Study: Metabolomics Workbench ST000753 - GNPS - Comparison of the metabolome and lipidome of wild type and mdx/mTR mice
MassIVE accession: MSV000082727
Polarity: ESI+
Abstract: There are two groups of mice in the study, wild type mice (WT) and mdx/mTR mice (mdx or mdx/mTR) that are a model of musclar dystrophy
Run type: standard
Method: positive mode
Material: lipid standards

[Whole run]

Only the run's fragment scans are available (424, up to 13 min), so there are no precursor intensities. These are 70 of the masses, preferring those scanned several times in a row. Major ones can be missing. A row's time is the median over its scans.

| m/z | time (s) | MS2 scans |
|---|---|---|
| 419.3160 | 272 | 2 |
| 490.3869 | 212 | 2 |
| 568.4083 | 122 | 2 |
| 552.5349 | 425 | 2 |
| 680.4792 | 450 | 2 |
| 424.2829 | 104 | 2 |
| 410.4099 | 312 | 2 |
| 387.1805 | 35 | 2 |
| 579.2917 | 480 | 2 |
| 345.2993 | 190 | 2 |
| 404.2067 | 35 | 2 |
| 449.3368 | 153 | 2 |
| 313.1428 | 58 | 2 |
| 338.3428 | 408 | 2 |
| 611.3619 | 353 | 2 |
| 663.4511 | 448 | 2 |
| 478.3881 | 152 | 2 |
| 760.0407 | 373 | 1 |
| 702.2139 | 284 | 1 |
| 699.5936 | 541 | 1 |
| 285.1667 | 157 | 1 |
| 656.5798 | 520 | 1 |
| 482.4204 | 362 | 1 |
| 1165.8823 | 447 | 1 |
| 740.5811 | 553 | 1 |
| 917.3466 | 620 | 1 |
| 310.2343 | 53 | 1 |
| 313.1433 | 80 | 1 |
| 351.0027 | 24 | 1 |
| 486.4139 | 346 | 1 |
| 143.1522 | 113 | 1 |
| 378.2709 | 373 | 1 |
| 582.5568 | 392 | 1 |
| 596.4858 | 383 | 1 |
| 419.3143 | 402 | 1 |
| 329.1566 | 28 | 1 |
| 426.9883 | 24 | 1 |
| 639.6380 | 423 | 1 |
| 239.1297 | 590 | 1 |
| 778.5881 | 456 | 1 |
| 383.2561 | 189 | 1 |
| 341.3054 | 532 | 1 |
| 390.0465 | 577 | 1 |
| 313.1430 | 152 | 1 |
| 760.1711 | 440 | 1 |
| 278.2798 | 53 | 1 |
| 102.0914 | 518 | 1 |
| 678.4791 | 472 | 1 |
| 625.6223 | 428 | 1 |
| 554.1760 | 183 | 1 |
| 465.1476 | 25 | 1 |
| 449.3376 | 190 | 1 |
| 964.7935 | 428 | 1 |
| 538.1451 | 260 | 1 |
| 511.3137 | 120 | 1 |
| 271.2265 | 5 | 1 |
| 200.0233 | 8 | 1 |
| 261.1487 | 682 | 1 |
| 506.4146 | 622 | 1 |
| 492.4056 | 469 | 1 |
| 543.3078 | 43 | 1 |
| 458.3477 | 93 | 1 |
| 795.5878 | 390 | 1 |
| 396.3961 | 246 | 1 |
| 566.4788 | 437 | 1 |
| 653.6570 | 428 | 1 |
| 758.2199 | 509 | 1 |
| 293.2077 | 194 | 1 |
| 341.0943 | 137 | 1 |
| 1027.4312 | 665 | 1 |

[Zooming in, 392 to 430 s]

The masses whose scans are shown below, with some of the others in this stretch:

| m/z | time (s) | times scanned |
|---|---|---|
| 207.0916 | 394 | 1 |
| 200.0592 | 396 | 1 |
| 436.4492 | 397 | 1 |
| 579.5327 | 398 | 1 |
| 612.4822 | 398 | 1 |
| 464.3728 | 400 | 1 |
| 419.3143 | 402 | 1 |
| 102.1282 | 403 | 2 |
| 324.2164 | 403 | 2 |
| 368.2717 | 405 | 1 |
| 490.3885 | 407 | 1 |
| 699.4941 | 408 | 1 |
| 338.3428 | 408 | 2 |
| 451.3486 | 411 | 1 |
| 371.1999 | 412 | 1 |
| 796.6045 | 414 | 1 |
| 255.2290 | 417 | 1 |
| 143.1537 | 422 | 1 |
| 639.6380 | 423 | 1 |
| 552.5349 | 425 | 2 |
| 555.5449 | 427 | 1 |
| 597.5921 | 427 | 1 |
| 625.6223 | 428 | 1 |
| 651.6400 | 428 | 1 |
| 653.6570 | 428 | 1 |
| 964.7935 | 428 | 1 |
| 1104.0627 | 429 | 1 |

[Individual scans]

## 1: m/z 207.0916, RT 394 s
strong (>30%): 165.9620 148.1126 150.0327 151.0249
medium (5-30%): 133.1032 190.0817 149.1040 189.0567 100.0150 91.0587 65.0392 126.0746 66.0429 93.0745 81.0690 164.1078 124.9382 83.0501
By mass alone: 83.0501 C5H7O+, 65.0392 C5H5+.

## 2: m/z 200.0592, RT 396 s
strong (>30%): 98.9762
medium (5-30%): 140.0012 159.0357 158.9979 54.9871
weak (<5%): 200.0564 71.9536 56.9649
Reads as calcium adduct ion (CaC7H14NO3+). Confidence 0.58.

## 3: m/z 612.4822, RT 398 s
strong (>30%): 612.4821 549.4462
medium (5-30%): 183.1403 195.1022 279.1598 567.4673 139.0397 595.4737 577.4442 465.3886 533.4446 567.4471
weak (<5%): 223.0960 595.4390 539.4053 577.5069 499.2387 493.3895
Neutral losses: H2O + NH3 to 577.4442. By mass alone: 139.0397 C7H7O3+.

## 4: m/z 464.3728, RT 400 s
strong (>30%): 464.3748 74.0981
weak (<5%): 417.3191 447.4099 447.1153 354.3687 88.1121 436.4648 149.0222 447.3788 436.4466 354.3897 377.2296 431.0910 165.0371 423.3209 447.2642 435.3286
Tentative composition C28H50NO4+. This scan alone may not settle the call.

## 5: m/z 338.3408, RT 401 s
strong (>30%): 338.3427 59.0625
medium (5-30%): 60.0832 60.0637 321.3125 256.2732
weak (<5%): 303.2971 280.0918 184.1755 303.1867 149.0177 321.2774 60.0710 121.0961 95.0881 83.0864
Tentative composition C22H44NO+. The call may need more than this one scan.

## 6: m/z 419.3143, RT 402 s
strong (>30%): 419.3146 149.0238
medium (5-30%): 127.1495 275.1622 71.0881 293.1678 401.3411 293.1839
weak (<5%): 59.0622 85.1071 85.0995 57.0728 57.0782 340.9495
Tentative composition C26H43O4+. The call may need more than this one scan.

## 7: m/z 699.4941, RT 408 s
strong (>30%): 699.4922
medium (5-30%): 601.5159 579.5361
C37H73NaO8P+; most likely C37H73O8P as [M+Na]+. No structure assigned. Confidence 0.80.
Peak assignments:
  699.4922 = precursor
  601.5159 = C37H70NaO4+
  579.5361 = C35H72NaO4+

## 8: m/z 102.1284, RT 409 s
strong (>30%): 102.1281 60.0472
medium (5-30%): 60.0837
Tentative composition C6H16N+.

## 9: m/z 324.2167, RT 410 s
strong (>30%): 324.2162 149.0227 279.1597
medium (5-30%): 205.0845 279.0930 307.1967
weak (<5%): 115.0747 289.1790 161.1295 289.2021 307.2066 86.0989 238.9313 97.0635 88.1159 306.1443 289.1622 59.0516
Tentative composition C18H30NO4+. The call may need more than this one scan. Confidence 0.74.
Peak assignments:
  324.2162 = precursor
  289.1790 = C18H25O3+
  279.1597 = C16H23O4+
  149.0227 = C8H5O3+
  115.0747 = C6H11O2+
Possible structures for C18H26O4 [M+NH4]+ (probability):
  Dipentyl phthalate, CCCCCOC(=O)c1ccccc1C(=O)OCCCCC (0.24)
  none of these (0.76)

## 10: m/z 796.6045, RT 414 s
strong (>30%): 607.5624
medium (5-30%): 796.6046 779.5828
Tentative composition C42H87NO10P+. This scan alone may not settle the call.

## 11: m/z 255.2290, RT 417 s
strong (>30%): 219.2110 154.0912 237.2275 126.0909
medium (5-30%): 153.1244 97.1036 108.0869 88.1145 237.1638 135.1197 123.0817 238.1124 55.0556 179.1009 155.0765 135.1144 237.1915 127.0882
No confident match or formula.

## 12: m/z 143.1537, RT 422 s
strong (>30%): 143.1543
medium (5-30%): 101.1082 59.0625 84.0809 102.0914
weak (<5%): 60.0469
C8H19N2+; most likely C8H18N2 as [M+H]+. No structure assigned. Confidence 0.87.
Peak assignments:
  143.1543 = precursor
  101.1082 = C5H13N2+
  84.0809 = C5H10N+
Possible structures for C8H18N2 [M+H]+ (probability):
  N,N'-di(propan-2-yl)ethene-1,2-diamine, CC(C)NC=CNC(C)C (0.06)
  N,N'-di(propan-2-yl)ethanimidamide, CC(=NC(C)C)NC(C)C (0.06)
  none of these (0.88)

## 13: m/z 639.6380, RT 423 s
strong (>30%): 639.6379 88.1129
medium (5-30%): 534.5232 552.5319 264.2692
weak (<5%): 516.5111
By mass alone: 88.1129 C5H14N+. Formula candidates: C40H83N2O3+ 0.20.

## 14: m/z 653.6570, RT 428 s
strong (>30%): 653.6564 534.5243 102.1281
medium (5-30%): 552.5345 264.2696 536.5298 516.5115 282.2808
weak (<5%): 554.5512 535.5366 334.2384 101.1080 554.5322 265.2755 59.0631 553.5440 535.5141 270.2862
By mass alone: 102.1281 C6H16N+. Formula candidates: C41H85N2O3+ 0.19.

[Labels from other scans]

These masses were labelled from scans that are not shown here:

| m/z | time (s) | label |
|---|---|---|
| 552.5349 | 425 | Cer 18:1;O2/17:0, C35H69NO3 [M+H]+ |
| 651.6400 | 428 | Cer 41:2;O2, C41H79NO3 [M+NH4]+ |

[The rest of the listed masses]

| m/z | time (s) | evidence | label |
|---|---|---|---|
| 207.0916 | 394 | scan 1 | not assigned |
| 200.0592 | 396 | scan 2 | probably a calcium adduct ion |
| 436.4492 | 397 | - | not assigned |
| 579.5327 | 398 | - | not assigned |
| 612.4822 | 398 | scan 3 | not assigned |
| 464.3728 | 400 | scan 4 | tentatively C28H50NO4+ |
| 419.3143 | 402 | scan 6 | tentatively C26H43O4+ |
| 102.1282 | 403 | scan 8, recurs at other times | tentatively C6H16N+ (perhaps background, or a peak's tail) |
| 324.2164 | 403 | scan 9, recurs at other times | tentatively C18H30NO4+ (perhaps background, or a peak's tail) |
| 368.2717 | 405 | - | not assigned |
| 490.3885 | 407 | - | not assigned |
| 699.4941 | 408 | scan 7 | probably C37H73O8P [M+Na]+ |
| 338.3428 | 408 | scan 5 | tentatively C22H44NO+ |
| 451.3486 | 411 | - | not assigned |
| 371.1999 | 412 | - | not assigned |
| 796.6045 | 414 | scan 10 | tentatively C42H87NO10P+ |
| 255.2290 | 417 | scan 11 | not assigned |
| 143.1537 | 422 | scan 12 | probably C8H18N2 [M+H]+ |
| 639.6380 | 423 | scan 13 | not assigned |
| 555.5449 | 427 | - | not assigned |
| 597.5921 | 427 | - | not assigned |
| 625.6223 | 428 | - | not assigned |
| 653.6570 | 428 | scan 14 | not assigned |
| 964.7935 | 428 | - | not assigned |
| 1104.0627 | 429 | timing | probably [2M+H]+ of the molecule that gives 552.5349 (Cer 18:1;O2/17:0) |

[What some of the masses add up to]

- At 425 s, 2 masses probably come from one molecule, Cer 18:1;O2/17:0 (C35H69NO3): 552.5349 [M+H]+ and 1104.0627 [2M+H]+.